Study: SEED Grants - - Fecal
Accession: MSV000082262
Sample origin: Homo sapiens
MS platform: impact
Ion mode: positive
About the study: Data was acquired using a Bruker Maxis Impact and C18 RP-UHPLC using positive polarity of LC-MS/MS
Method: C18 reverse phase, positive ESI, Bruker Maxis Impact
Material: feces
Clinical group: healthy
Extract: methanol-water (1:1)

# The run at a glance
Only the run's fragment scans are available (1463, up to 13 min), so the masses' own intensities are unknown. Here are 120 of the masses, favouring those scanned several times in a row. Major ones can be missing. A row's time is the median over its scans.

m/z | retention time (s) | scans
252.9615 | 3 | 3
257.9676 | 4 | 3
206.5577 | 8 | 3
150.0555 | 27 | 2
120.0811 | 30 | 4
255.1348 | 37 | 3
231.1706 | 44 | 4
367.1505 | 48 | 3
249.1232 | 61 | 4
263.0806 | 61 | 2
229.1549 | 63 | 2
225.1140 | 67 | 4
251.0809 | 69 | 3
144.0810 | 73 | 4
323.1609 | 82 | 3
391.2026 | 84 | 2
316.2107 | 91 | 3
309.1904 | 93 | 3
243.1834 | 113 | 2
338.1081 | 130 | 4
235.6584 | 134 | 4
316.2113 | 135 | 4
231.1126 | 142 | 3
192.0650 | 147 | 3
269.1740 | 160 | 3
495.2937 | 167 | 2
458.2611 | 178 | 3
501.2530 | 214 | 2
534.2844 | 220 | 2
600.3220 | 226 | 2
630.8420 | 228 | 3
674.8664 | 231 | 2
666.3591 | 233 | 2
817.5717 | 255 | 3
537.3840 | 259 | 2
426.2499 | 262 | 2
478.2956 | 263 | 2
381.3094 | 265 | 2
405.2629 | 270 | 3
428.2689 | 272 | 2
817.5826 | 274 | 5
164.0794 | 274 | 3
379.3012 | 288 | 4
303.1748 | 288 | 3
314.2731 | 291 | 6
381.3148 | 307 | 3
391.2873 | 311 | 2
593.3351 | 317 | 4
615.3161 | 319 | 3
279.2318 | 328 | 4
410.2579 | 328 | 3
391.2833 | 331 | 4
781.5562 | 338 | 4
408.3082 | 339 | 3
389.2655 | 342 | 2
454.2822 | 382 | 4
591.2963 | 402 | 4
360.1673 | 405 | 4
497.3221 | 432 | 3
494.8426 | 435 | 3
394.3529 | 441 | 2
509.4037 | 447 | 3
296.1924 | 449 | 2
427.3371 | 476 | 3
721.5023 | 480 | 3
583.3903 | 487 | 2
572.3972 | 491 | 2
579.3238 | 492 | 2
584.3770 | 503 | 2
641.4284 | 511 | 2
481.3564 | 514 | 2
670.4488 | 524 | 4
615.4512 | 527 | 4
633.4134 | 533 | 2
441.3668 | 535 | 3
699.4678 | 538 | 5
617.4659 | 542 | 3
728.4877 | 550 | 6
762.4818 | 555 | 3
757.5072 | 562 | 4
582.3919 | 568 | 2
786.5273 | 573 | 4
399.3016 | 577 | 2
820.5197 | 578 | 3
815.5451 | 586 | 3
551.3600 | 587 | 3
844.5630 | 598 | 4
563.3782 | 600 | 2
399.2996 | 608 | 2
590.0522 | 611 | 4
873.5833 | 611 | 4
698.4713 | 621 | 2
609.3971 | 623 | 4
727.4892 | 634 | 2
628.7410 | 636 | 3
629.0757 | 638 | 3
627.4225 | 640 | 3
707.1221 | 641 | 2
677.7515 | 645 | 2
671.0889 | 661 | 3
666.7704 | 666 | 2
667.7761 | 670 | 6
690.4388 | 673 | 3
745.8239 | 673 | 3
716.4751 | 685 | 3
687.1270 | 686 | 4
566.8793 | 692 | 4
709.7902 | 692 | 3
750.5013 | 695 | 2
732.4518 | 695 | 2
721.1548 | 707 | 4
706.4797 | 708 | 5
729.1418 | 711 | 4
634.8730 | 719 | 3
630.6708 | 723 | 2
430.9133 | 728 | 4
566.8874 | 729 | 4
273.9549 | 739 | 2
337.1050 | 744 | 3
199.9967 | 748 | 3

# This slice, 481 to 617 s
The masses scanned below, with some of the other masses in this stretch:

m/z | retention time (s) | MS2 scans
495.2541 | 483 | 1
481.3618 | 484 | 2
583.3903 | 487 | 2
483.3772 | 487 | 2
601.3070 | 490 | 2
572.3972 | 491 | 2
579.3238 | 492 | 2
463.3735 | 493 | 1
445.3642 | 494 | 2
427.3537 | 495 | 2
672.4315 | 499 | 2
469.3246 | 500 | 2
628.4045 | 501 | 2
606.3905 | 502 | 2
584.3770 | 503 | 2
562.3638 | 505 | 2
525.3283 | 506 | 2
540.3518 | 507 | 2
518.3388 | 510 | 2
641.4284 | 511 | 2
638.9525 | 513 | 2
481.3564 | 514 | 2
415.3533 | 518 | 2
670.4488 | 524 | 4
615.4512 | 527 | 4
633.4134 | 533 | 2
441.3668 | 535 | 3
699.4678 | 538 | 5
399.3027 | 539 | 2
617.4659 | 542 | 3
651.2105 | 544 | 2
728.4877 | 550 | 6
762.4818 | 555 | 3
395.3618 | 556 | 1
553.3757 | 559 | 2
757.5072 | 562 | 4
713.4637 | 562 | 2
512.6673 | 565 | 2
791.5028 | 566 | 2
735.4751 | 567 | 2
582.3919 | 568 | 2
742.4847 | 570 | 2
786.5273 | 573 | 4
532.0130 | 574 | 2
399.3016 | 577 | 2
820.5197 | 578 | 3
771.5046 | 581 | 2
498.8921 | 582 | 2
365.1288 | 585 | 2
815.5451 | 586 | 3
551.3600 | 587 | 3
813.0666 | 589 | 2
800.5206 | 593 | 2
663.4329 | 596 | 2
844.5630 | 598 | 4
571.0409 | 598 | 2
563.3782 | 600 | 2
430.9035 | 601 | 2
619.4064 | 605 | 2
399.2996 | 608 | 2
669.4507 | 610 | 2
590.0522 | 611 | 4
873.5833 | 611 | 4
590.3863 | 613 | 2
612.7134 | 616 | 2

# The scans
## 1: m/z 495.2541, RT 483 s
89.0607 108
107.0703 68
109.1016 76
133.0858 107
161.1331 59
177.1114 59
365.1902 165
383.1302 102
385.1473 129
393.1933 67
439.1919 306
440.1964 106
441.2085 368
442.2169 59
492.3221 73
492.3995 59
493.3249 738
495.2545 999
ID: Neutral losses: C4H8 to 439.1919. By mass alone: 107.0703 C4H11O3+, 89.0607 C4H9O2+. No formula scored well. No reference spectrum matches.

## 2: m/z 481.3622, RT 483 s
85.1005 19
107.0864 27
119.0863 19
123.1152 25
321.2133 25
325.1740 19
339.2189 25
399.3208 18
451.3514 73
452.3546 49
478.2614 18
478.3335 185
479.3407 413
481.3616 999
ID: Neutral losses: CH2O to 451.3514. By mass alone: 107.0864 C8H11+. No formula scored well. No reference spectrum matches.

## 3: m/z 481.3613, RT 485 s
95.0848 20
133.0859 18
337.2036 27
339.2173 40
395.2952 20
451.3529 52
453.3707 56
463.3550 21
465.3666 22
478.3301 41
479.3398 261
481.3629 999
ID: Neutral losses: CO to 453.3707, CH2O to 451.3529. No formula scored well. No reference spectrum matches.

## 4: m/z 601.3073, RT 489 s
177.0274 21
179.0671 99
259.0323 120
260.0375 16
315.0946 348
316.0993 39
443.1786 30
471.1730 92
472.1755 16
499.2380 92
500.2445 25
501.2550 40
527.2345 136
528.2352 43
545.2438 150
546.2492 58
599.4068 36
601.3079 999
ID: Neutral losses: C4H8 to 545.2438. Peaks explained: 527.2345 C24H41NaO9P+, 501.2550 C23H43NaO8P+, 471.1730 C20H33NaO9P+, 179.0671 C8H12NaO3+. C28H51NaO10P+; most likely C28H51O10P as [M+Na]+. No structure assigned.

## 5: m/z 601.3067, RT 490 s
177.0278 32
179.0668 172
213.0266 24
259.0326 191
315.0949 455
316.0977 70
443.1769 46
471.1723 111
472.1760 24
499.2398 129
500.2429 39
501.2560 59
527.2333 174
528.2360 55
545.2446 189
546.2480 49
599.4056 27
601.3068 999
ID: Neutral losses: C4H8 to 545.2446. Peaks explained: 545.2446 C24H43NaO10P+, 499.2398 C23H41NaO8P+, 471.1723 C20H33NaO9P+, 179.0668 C8H12NaO3+. C28H51NaO10P+; most likely C28H51O10P as [M+Na]+. No structure assigned.

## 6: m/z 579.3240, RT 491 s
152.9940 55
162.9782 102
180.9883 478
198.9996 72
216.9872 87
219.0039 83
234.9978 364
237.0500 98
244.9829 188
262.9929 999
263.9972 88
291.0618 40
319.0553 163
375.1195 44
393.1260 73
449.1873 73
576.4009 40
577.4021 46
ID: Comes out with scan 4, and together they fit one molecule, C28H51O10P, as [M+Na]+ there and [M+H]+ here. So this ion is probably C28H52O10P+.

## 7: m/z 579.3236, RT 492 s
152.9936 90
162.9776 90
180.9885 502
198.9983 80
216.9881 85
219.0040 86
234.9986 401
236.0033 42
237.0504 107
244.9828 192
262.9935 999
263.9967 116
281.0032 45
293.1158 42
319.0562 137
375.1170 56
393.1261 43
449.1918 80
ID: Comes out with scan 4, and the two masses fit one molecule, C28H51O10P, as [M+Na]+ there and [M+H]+ here. That would make the ion C28H52O10P+.

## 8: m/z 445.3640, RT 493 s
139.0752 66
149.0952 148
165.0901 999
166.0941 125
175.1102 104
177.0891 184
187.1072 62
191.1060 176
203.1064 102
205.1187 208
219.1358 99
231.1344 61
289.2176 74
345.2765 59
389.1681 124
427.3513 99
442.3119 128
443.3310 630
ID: Composition C29H49O3+; not identified further. This scan alone may not settle the call.

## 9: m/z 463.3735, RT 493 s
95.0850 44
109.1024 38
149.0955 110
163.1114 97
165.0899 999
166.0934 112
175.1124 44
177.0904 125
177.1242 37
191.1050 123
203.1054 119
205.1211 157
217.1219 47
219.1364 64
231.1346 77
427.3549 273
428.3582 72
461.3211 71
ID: Assigned ions: 427.3549 C29H47O2+, 165.0899 C10H13O2+. C29H51O4+; most likely C29H50O4 as [M+H]+. No structure assigned. Confidence 0.97.
Chance of each structure for C29H50O4 [M+H]+:
  Cc1c(C)c2c(c(C)c1O)CCC(C)(CCCC(C)CCCC(C)(O)CCCC(C)(C)O)O2: 0.22
  Cc1c(C)c2c(c(C)c1O)CCC(C)(CCCC(C)CC(O)CC(C)CCCC(C)(C)O)O2: 0.05
  CC1=C(C)C(=O)C(CCC(C)(O)CCCC(C)CCCC(C)CCCC(C)CO)=C(C)C1=O: 0.04
  something else: 0.69

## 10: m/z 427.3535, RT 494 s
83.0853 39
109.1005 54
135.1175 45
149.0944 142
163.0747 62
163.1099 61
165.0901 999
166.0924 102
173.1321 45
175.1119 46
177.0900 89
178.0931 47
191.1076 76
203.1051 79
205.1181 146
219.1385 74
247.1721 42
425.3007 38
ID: Elutes with scan 9, and the two masses fit one molecule, C29H50O4, as [M+H]+ there and [M+H-2H2O]+ here. So this ion is probably C29H47O2+.

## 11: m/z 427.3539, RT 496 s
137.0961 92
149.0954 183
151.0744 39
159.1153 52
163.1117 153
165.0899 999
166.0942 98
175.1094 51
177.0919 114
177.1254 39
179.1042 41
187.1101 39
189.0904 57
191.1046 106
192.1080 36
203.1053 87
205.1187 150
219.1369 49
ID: Comes out with scan 9, and the two masses fit one molecule, C29H50O4, as [M+H]+ there and [M+H-2H2O]+ here. So this ion is probably C29H47O2+.
Chance of each structure for C29H46O2 [M+H]+:
  CC(C)=CCCC(C)=CCCC(C)CCCC1(C)CCc2c(C)c(O)c(C)c(C)c2O1: 0.48
  something else: 0.52

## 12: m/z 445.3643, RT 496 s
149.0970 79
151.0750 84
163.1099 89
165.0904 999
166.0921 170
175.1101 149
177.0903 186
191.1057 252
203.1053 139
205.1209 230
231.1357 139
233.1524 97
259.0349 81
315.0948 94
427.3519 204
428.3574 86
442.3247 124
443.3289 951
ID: Comes out with scan 9, and the two masses fit one molecule, C29H50O4, as [M+H]+ there and [M+H-H2O]+ here. That would make the ion C29H49O3+.
Chance of each structure for C29H48O3 [M+H]+:
  Cc1c(C)c2c(c(C)c1O)CCC(C)(CCCC(C)CCCC(C)CCCC(C)C=O)O2 (in silico): 0.07
  Cc1c(C)c2c(c(C)c1O)CC(=O)C(C)(CCCC(C)CCCC(C)CCCC(C)C)O2: 0.04
  Cc1c(C)c2c(c(C)c1O)CCC(C)(CCCC(C)CCCC(C)CCCC1(C)CO1)O2 (in silico): 0.03
  something else: 0.86

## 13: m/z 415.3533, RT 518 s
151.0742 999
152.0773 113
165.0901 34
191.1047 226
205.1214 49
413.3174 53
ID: Tentative composition C28H47O2+. Confidence 0.87.
Chance of each structure for C28H46O2 [M+H]+:
  CC(C)=CCCC(C)CCCC(C)CCCC1(C)CCc2cc(O)c(C)c(C)c2O1: 0.28
  CC(C)=CCCC(C)CCCC(C)CCCC1(C)CCc2c(C)c(O)cc(C)c2O1: 0.13
  something else: 0.59

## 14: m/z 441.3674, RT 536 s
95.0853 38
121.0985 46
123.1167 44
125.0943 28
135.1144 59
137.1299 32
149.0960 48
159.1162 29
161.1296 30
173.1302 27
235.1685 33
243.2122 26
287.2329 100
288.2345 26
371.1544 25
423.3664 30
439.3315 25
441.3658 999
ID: Candidate ion formulas, none certain: C25H49N2O4+ 0.34. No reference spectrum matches.

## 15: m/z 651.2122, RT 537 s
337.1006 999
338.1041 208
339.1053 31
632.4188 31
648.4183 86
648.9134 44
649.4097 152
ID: Candidate ion formulas, none certain: C27H39O18+ 0.13. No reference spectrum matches.

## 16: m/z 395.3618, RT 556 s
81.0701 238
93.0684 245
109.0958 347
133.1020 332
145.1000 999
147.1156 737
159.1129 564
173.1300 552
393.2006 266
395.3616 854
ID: Candidate ion formulas, none certain: C24H47N2O2+ 0.61. Assuming C24H47N2O2+: fragment formulas: 173.1300 C8H17N2O2+, 159.1129 C7H15N2O2+, 147.1156 C11H15+, 145.1000 C11H13+. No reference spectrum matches.

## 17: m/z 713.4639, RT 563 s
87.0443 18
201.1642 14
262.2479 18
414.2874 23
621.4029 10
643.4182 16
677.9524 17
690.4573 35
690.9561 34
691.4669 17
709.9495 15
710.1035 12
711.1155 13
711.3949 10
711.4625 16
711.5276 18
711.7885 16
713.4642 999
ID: By mass alone: 87.0443 C4H7O2+. No formula scored well. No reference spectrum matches.

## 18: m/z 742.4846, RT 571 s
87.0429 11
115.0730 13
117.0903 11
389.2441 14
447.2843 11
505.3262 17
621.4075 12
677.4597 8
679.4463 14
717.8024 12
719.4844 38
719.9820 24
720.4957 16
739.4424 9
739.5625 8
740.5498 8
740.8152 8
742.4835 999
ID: By mass alone: 87.0429 C4H7O2+. No formula scored well. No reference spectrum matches.

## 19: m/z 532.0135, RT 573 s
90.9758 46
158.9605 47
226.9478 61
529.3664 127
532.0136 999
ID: Reads as inorganic or metal-containing ion. Confidence 0.80.

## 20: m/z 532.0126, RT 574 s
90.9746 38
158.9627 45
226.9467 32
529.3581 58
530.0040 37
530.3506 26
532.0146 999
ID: Reads as inorganic or metal-containing ion. Confidence 0.80.

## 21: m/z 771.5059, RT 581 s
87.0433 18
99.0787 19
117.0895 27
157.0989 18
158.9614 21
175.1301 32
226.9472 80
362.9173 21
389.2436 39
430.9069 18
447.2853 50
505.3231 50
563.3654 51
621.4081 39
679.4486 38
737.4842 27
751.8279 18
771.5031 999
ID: By mass alone: 87.0433 C4H7O2+. No formula scored well. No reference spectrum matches.

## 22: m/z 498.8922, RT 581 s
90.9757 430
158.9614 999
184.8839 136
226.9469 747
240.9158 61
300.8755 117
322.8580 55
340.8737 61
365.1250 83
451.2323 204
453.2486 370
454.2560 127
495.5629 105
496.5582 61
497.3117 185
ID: Reads as inorganic or metal-containing ion. Confidence 0.80.

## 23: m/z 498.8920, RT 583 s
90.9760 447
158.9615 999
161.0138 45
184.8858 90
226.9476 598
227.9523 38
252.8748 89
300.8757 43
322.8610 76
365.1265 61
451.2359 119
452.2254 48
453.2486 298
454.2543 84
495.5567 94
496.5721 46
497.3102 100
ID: Reads as inorganic or metal-containing ion. Confidence 0.80.

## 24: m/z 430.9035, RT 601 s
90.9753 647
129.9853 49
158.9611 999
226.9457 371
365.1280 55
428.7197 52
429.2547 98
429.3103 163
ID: Reads as inorganic or metal-containing ion. Confidence 0.80.

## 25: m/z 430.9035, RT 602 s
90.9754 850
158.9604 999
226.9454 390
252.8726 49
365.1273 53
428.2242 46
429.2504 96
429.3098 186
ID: Reads as inorganic or metal-containing ion. Confidence 0.80.

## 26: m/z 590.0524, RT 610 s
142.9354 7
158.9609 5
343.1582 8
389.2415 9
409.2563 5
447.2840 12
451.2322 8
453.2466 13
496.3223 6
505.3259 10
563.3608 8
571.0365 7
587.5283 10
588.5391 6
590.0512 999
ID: Reads as inorganic or metal-containing ion. This scan alone may not settle the call. Confidence 0.65.

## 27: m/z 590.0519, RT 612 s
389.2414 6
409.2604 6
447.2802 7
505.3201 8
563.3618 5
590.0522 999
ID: Reads as inorganic or metal-containing ion. This scan alone may not settle the call. Confidence 0.70.

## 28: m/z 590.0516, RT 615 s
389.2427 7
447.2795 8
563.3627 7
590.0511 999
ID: Reads as inorganic or metal-containing ion. This scan alone may not settle the call. Confidence 0.68.

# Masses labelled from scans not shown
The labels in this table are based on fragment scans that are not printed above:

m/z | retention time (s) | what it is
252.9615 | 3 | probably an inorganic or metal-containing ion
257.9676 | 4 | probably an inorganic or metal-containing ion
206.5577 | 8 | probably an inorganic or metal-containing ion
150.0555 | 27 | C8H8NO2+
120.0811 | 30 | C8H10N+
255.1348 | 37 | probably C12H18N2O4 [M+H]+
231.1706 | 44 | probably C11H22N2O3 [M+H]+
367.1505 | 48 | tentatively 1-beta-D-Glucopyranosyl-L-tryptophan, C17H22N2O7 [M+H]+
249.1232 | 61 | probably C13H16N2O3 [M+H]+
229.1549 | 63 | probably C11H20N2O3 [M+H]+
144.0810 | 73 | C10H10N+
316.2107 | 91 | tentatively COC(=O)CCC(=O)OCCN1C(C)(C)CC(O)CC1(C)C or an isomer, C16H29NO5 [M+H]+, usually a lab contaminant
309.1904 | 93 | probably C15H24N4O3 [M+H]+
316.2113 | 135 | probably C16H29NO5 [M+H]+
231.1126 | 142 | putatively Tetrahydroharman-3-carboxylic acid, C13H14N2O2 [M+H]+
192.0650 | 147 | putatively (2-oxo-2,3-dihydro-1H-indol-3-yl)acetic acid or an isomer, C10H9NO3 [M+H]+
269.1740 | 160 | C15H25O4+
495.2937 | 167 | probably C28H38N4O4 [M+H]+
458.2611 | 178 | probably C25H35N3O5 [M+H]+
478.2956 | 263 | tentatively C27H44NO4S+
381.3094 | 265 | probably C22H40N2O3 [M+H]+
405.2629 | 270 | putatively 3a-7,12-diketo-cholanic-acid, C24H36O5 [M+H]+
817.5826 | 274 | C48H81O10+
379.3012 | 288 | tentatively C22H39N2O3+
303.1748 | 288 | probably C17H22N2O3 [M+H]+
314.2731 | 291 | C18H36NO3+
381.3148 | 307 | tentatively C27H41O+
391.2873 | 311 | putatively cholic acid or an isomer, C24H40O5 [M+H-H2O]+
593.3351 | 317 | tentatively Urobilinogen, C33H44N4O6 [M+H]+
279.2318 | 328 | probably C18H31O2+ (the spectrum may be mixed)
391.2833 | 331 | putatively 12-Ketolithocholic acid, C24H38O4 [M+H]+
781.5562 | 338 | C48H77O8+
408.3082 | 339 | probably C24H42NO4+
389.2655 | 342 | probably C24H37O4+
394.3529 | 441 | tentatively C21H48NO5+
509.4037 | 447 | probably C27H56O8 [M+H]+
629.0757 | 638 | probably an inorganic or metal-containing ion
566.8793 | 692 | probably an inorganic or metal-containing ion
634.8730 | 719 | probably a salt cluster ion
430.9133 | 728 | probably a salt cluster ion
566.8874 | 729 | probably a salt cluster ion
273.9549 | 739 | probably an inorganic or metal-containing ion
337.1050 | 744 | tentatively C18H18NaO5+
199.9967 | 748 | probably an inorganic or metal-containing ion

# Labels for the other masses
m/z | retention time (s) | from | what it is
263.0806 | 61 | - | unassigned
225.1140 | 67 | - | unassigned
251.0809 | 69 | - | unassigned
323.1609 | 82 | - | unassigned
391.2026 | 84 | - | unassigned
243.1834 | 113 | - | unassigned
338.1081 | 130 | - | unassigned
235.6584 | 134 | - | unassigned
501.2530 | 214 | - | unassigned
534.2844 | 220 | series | probably a PEG-type polymer or detergent, in a series 44.026 Da apart in neutral mass
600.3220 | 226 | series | probably a PEG-type polymer or detergent, in a series 44.026 Da apart in neutral mass
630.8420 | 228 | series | probably a PEG-type polymer or detergent, in a series 44.026 Da apart in neutral mass
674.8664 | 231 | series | probably a PEG-type polymer or detergent, in a series 44.026 Da apart in neutral mass
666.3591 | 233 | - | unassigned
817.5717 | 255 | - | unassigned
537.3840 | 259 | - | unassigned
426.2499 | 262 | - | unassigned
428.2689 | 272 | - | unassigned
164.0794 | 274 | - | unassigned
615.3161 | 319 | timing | probably [M+Na]+ of the molecule that gives 593.3351 (tentatively Urobilinogen)
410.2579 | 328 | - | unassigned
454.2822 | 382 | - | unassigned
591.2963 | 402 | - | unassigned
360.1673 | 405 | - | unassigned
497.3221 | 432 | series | probably a PEG-type polymer or detergent, in a series 44.026 Da apart in neutral mass
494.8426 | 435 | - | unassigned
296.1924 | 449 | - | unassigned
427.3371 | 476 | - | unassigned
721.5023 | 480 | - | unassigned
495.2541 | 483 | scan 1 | unassigned
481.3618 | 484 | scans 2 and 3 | unassigned
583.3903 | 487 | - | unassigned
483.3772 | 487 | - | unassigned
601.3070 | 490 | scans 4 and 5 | probably C28H51O10P [M+Na]+
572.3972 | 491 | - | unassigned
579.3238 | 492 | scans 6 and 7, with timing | probably [M+H]+ of the molecule that gives 601.3070 (C28H51O10P)
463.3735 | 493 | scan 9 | probably C29H50O4 [M+H]+
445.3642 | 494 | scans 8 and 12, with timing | probably [M+H-H2O]+ of the molecule that gives 463.3735 (C29H50O4)
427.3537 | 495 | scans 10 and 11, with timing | probably [M+H-2H2O]+ of the molecule that gives 463.3735 (C29H50O4)
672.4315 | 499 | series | probably a PEG-type polymer or detergent, in a series 44.026 Da apart in neutral mass
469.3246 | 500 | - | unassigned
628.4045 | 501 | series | probably a PEG-type polymer or detergent, in a series 44.026 Da apart in neutral mass
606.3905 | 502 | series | probably a PEG-type polymer or detergent, in a series 44.026 Da apart in neutral mass
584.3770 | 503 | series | probably a PEG-type polymer or detergent, in a series 44.026 Da apart in neutral mass
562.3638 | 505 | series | probably a PEG-type polymer or detergent, in a series 44.026 Da apart in neutral mass
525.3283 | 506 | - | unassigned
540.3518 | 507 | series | probably a PEG-type polymer or detergent, in a series 44.026 Da apart in neutral mass
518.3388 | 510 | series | probably a PEG-type polymer or detergent, in a series 44.026 Da apart in neutral mass
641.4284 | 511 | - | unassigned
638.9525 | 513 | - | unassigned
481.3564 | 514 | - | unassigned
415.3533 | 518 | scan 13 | tentatively C28H47O2+
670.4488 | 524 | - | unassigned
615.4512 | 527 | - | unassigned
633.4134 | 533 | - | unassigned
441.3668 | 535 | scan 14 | unassigned
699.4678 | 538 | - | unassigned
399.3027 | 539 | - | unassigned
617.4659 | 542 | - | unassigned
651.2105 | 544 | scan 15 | unassigned
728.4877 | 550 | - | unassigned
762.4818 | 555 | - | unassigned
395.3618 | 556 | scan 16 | unassigned
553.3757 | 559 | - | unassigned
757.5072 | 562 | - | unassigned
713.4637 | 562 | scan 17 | unassigned
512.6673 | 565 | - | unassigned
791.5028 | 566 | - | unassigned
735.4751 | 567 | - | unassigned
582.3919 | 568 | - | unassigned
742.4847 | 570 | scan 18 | unassigned
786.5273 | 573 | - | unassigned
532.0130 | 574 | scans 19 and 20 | probably an inorganic or metal-containing ion
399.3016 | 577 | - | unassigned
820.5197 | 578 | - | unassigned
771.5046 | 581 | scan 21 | unassigned
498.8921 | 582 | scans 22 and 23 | probably an inorganic or metal-containing ion
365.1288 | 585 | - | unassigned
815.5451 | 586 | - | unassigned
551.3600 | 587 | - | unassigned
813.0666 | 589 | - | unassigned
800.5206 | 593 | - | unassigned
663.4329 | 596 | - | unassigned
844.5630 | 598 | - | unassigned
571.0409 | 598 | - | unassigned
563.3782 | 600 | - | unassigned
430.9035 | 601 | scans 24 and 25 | probably an inorganic or metal-containing ion
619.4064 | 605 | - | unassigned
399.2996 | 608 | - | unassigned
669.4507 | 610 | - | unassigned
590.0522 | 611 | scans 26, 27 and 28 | probably an inorganic or metal-containing ion
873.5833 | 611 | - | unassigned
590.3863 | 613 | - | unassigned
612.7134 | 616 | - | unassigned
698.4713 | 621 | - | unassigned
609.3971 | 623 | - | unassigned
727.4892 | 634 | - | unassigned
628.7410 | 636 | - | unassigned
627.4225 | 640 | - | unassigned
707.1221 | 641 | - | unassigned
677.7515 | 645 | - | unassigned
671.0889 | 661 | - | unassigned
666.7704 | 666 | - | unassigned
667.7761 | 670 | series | probably a PEG-type polymer or detergent, in a series 44.026 Da apart in neutral mass
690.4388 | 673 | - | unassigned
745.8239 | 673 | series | probably a PEG-type polymer or detergent, in a series 44.026 Da apart in neutral mass
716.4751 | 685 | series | probably a PEG-type polymer or detergent, in a series 44.026 Da apart in neutral mass
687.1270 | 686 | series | probably a PEG-type polymer or detergent, in a series 44.026 Da apart in neutral mass
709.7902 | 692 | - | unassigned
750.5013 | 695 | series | probably a PEG-type polymer or detergent, in a series 44.026 Da apart in neutral mass
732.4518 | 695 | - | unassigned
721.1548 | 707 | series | probably a PEG-type polymer or detergent, in a series 44.026 Da apart in neutral mass
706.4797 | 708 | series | probably a PEG-type polymer or detergent, in a series 44.026 Da apart in neutral mass
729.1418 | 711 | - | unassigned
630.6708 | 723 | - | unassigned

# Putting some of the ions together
- At 317 s, 2 masses probably come from one molecule, tentatively Urobilinogen (C33H44N4O6): 593.3351 [M+H]+ and 615.3161 [M+Na]+.
- At 490 s, 2 masses probably come from one molecule, C28H51O10P: 601.3070 [M+Na]+ and 579.3238 [M+H]+.
- At 493 s, 3 masses probably come from one molecule, C29H50O4: 463.3735 [M+H]+, 445.3642 [M+H-H2O]+ and 427.3537 [M+H-2H2O]+.